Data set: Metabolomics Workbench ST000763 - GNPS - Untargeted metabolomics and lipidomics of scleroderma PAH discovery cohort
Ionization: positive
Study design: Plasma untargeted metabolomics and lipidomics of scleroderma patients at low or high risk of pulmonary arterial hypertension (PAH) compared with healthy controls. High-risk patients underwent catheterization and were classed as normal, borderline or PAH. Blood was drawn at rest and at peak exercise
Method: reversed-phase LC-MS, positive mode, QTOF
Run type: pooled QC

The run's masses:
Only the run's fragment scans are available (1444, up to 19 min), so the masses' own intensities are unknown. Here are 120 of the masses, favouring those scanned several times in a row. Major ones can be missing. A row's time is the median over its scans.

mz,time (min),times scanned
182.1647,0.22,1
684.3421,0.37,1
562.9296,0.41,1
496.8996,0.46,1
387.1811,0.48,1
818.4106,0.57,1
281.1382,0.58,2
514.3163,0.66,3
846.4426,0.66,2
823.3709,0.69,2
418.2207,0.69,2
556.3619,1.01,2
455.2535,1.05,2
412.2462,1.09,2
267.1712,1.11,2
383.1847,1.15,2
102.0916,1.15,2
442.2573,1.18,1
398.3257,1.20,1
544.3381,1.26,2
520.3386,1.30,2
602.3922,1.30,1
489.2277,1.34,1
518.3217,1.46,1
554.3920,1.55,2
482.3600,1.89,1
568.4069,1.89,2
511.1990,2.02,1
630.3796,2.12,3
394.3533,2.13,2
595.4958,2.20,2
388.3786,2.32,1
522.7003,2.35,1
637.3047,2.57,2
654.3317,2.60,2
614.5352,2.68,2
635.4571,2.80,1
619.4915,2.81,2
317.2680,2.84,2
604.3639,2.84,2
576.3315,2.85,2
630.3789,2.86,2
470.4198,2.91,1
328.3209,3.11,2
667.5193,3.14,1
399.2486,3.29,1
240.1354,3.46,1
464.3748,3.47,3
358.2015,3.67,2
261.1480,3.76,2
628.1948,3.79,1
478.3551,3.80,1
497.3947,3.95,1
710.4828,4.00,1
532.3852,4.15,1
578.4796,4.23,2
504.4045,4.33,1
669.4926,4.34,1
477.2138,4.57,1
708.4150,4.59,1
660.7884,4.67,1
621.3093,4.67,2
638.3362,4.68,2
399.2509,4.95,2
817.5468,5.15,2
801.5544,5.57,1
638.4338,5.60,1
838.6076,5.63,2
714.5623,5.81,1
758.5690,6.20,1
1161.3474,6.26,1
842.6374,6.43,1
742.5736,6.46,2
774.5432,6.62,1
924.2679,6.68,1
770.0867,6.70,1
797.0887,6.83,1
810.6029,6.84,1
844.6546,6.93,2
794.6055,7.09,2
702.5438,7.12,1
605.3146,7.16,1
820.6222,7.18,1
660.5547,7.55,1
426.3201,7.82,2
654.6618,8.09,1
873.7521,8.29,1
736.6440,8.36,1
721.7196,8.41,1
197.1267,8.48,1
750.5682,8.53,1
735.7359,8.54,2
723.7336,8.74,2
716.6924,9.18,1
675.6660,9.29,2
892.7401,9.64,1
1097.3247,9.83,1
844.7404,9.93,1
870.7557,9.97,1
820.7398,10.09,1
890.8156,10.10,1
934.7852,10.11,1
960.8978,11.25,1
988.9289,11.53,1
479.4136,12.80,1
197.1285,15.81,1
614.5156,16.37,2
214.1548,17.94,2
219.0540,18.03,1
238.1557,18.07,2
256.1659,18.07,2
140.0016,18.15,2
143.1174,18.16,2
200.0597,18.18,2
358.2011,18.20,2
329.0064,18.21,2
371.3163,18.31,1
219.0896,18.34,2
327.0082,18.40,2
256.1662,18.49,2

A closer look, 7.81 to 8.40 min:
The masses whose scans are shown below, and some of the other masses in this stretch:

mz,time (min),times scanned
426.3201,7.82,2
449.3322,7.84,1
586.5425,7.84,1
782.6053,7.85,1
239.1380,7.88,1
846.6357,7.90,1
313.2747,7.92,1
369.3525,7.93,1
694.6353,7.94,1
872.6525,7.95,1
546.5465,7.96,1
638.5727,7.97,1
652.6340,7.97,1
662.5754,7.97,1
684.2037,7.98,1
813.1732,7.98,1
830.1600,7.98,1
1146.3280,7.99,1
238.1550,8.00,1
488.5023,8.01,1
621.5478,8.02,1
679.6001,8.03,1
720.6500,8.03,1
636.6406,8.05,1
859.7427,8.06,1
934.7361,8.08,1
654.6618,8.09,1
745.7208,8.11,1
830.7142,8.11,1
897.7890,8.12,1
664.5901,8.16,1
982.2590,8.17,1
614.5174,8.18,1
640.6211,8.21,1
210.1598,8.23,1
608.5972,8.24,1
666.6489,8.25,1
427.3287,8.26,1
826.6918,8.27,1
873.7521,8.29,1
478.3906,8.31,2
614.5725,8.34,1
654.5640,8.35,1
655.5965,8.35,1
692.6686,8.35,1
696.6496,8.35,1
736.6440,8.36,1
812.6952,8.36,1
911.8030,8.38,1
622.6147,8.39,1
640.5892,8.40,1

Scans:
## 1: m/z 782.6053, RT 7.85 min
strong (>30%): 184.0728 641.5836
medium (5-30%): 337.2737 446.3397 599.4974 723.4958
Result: The ion is best explained as C45H85NO7P+.
Fragment ions:
m/z 641.5836 C43H77O3+
m/z 446.3397 C24H49NO4P+
m/z 337.2737 C21H37O3+
m/z 184.0728 C5H15NO4P+

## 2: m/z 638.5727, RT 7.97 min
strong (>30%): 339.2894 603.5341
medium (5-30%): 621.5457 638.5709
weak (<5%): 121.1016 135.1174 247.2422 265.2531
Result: Fragments are those of a diacylglycerol. Mass fits DG 18:1_18:1, C39H72O5, as [M+NH4]+. Chain lengths come from the fragments; sn-positions and double-bond positions are open.
Fragment ions:
m/z 638.5709 precursor
m/z 621.5457 C39H73O5+
m/z 603.5341 C39H71O4+
m/z 339.2894 C21H39O3+

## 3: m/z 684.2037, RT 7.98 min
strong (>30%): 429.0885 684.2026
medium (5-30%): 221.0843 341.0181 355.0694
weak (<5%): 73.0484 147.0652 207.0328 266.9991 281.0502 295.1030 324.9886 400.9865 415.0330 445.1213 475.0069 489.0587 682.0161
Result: Reads as siloxane background ion. Estimated probability 0.95.

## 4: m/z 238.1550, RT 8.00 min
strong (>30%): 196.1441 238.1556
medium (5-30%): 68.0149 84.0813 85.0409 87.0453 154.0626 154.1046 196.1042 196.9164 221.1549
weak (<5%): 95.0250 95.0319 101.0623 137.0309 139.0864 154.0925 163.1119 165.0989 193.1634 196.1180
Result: Neutral losses: C2H2O to 196.1441. Low-mass fragments fit 87.0453 C4H7O2+, 85.0409 C3H5N2O+, 84.0813 C5H10N+. Possible markers: 84.0813 (lysine or pipecolate immonium). Ranked ion formulas (unconfirmed): C12H20N3O2+, score 0.20.

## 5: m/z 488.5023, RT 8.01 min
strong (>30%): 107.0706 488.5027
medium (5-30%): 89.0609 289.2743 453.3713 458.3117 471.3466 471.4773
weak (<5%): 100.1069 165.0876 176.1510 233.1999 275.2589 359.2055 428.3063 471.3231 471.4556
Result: Likely formula C30H62O3 ([M+NH4]+, ion C30H66NO3+). Estimated probability 0.89. Likely class: Organooxygen compounds.
Fragment ions:
m/z 488.5027 precursor
m/z 471.4773 C30H63O3+
m/z 289.2743 C17H37O3+
m/z 275.2589 C16H35O3+
m/z 107.0706 C4H11O3+
Chance of each structure for C30H62O3 [M+NH4]+:
1-[2-(2-tridecoxyethoxy)ethoxy]tridecane, CCCCCCCCCCCCCOCCOCCOCCCCCCCCCCCCC (22%)
1-[2-(2-dodecoxyethoxy)ethoxy]tetradecane, CCCCCCCCCCCCCCOCCOCCOCCCCCCCCCCCC (9%)
CCCCCCCCCCCCCCCCCCCCCCCCCCOCCOCCO (in silico) (4%)
not listed (65%)

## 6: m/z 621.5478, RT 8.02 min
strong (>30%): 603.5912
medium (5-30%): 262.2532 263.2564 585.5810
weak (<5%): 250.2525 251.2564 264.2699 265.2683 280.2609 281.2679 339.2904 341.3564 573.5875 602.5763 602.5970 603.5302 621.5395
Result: Appears at about the same time as scan 2, and the two masses fit one molecule, C39H72O5, as [M+NH4]+ there and [M+H]+ here. The ion is then C39H73O5+.

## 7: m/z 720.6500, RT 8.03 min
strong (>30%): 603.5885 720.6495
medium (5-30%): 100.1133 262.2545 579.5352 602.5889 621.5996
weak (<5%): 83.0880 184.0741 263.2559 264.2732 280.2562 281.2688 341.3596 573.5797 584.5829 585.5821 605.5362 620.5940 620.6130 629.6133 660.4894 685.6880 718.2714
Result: Ion formula probably C45H86NO5+. Estimated probability 0.78.
Fragment ions:
m/z 720.6495 precursor
m/z 621.5996 C44H77O+
m/z 603.5885 C44H75+
m/z 602.5889 C40H76NO2+
m/z 585.5821 C37H77O4+
m/z 579.5352 C37H71O4+
m/z 262.2545 C18H32N+
m/z 100.1133 C6H14N+
Chance of each structure for C45H85NO5 [M+H]+:
CCCCCCCCC=CCCCCCCCC(=O)OCC(COCCN(CC)CC)OC(=O)CCCCCCCC=CCCCCCCCC (25%)
not listed (75%)

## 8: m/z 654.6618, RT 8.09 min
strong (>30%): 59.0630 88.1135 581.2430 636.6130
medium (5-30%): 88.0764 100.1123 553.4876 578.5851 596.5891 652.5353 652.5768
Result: Low-mass fragments fit 100.1123 C6H14N+, 88.0764 C4H10NO+.

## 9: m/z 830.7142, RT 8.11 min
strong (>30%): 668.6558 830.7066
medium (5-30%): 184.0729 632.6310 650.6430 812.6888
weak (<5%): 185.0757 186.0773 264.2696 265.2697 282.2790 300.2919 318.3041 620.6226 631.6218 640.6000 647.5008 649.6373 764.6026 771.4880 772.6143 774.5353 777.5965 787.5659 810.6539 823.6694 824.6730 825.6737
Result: Ion formula probably C48H96NO9+. Estimated probability 0.58.
Fragment ions:
m/z 830.7066 precursor
m/z 668.6558 C42H86NO4+
m/z 650.6430 C42H84NO3+
m/z 632.6310 C42H82NO2+

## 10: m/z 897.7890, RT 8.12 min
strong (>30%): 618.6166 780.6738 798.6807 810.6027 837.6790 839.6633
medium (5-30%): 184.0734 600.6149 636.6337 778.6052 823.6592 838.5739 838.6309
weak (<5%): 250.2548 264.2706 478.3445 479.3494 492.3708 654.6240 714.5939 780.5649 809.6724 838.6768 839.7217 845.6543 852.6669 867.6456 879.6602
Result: Ion formula probably C53H105N2O8+. A better scan would help confirm this.

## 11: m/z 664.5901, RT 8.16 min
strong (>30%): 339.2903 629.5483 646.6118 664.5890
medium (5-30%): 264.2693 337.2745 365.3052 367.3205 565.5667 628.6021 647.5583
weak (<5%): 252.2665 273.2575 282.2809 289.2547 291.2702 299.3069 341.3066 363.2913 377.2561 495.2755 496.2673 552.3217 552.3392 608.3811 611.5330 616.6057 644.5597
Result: Ion formula C41H78NO5+; adduct and structure open. Estimated probability 1.00.
Fragment ions:
m/z 664.5890 precursor
m/z 647.5583 C41H75O5+
m/z 629.5483 C41H73O4+
m/z 367.3205 C23H43O3+
m/z 365.3052 C23H41O3+
m/z 363.2913 C23H39O3+
m/z 341.3066 C21H41O3+
m/z 339.2903 C21H39O3+
m/z 337.2745 C21H37O3+
m/z 264.2693 C18H34N+

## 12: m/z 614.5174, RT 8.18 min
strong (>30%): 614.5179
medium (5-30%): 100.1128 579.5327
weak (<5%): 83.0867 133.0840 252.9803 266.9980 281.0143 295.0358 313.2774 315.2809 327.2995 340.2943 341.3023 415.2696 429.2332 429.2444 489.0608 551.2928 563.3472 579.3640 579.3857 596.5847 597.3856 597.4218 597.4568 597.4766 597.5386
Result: Low-mass fragments fit 100.1128 C6H14N+, 83.0867 C6H11+.

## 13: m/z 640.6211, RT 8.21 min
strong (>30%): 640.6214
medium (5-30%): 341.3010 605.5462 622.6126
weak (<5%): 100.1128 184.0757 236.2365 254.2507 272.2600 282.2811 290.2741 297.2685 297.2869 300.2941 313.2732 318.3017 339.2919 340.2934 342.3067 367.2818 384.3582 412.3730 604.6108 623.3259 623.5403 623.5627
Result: A weak lead: Cer 40:0;O3, C40H81NO4, [M+H]+. Estimated probability 0.64.
Fragment ions:
m/z 640.6214 precursor
m/z 622.6126 C40H80NO3+
m/z 282.2811 C18H36NO+

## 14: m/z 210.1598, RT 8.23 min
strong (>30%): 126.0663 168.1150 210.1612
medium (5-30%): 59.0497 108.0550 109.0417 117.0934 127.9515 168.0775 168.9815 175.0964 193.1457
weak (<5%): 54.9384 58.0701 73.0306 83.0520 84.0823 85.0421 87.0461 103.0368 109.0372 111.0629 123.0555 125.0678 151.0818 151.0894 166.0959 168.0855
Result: Ion formula probably C11H20N3O+. This spectrum alone may not be enough to confirm it.

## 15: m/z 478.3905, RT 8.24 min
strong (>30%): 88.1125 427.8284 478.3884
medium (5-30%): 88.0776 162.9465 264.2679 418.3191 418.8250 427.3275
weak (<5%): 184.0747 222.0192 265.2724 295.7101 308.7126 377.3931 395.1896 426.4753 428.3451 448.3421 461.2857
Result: Ion formula probably C29H52NO4+. A better scan would help confirm this. Some main peaks are unassigned, so the spectrum may be mixed.

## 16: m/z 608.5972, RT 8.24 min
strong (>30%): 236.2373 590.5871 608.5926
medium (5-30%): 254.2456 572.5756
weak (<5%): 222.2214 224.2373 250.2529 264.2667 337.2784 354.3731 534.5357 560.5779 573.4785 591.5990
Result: A weak lead: Cer 39:1;O2, C39H77NO3, [M+H]+. Estimated probability 0.62.
Fragment ions:
m/z 608.5926 precursor
m/z 590.5871 C39H76NO2+
m/z 572.5756 C39H74NO+
m/z 236.2373 C16H30N+

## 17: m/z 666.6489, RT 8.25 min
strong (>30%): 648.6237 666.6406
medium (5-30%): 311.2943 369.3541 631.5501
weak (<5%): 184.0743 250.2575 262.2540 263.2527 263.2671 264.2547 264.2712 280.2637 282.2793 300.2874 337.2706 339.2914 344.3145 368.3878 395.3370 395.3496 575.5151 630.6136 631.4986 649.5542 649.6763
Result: Reads as inorganic or metal-containing ion. A better scan would help confirm this. Estimated probability 0.78.

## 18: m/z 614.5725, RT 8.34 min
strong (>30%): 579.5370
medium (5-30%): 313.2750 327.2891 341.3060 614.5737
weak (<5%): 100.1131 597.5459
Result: Ion formula probably C37H76NO5+.
Fragment ions:
m/z 614.5737 precursor
m/z 579.5370 C37H71O4+
m/z 341.3060 C21H41O3+
m/z 327.2891 C20H39O3+
m/z 313.2750 C19H37O3+

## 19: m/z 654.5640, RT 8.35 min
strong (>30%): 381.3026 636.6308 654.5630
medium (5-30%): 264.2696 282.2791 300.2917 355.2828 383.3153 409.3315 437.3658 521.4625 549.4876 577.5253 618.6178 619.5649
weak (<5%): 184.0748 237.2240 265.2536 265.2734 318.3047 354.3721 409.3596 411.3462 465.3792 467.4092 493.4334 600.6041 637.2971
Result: Ion formula probably C39H76NO6+.

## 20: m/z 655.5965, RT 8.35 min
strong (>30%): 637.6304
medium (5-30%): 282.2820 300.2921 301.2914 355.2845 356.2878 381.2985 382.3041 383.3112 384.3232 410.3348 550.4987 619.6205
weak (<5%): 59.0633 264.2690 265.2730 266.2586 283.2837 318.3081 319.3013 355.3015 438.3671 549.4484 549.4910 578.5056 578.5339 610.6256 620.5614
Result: Ion formula probably C39H79N2O5+. Another ion of the same compound would help confirm this.

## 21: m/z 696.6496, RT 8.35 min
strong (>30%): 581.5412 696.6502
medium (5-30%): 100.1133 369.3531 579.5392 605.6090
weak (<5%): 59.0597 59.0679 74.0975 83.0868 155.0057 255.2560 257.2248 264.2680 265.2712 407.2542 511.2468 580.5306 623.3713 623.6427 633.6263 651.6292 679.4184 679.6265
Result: Ion formula probably C43H86NO5+. Estimated probability 0.77.
Fragment ions:
m/z 696.6502 precursor
m/z 369.3531 C27H45+
m/z 100.1133 C6H14N+

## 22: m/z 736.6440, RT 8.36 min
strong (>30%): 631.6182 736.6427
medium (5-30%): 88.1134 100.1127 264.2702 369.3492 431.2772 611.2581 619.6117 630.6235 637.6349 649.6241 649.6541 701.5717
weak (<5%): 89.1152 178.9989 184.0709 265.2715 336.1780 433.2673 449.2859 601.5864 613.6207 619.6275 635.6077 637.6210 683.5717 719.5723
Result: Low-mass fragments fit 100.1127 C6H14N+, 88.1134 C5H14N+.

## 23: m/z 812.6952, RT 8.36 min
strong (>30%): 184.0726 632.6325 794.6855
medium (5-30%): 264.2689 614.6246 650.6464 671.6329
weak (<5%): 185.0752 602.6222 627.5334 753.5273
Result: Neutral losses: H2O to 794.6855, C6H12O6 to 632.6325.

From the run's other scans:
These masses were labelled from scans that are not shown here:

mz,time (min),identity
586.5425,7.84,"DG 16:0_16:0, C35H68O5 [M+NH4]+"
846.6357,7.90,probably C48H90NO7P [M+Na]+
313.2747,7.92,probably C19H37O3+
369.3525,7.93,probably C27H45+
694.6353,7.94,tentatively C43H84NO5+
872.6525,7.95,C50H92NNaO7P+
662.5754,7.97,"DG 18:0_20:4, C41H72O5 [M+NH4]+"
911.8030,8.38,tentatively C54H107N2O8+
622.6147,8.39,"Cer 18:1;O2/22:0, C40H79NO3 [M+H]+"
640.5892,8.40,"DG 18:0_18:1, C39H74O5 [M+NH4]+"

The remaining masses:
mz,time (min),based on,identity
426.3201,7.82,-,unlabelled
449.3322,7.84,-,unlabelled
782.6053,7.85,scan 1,C45H85NO7P+
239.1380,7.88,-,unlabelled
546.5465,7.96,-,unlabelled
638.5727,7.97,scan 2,"DG 18:1_18:1, C39H72O5 [M+NH4]+"
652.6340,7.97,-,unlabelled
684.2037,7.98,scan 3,probably a siloxane background ion
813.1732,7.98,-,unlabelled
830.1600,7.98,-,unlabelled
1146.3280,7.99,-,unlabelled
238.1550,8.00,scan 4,unlabelled
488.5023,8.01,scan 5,probably C30H62O3 [M+NH4]+
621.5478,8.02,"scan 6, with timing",probably [M+H]+ of the molecule that gives 638.5727 (DG 18:1_18:1)
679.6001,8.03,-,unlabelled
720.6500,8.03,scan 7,tentatively C45H86NO5+
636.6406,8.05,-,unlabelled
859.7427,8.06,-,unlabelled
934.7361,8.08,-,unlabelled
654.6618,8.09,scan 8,unlabelled
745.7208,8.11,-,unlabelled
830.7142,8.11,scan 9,tentatively C48H96NO9+
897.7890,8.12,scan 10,tentatively C53H105N2O8+
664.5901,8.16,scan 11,C41H78NO5+
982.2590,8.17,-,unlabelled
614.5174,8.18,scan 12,unlabelled
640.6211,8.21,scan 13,"tentatively Cer 40:0;O3, C40H81NO4 [M+H]+"
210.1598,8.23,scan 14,tentatively C11H20N3O+
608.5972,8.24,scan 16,"tentatively Cer 39:1;O2, C39H77NO3 [M+H]+"
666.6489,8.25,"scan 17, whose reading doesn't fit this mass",unlabelled
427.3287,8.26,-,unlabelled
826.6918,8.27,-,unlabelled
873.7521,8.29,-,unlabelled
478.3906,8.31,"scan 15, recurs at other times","tentatively C29H52NO4+ (the spectrum may be mixed) (perhaps background, or a peak's tail)"
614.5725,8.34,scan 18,tentatively C37H76NO5+
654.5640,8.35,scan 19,tentatively C39H76NO6+
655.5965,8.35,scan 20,tentatively C39H79N2O5+
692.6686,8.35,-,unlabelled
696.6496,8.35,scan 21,tentatively C43H86NO5+
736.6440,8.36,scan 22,unlabelled
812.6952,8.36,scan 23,unlabelled

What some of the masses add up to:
- At 7.97 min, 2 masses probably come from one molecule, DG 18:1_18:1 (C39H72O5): 638.5727 [M+NH4]+ and 621.5478 [M+H]+.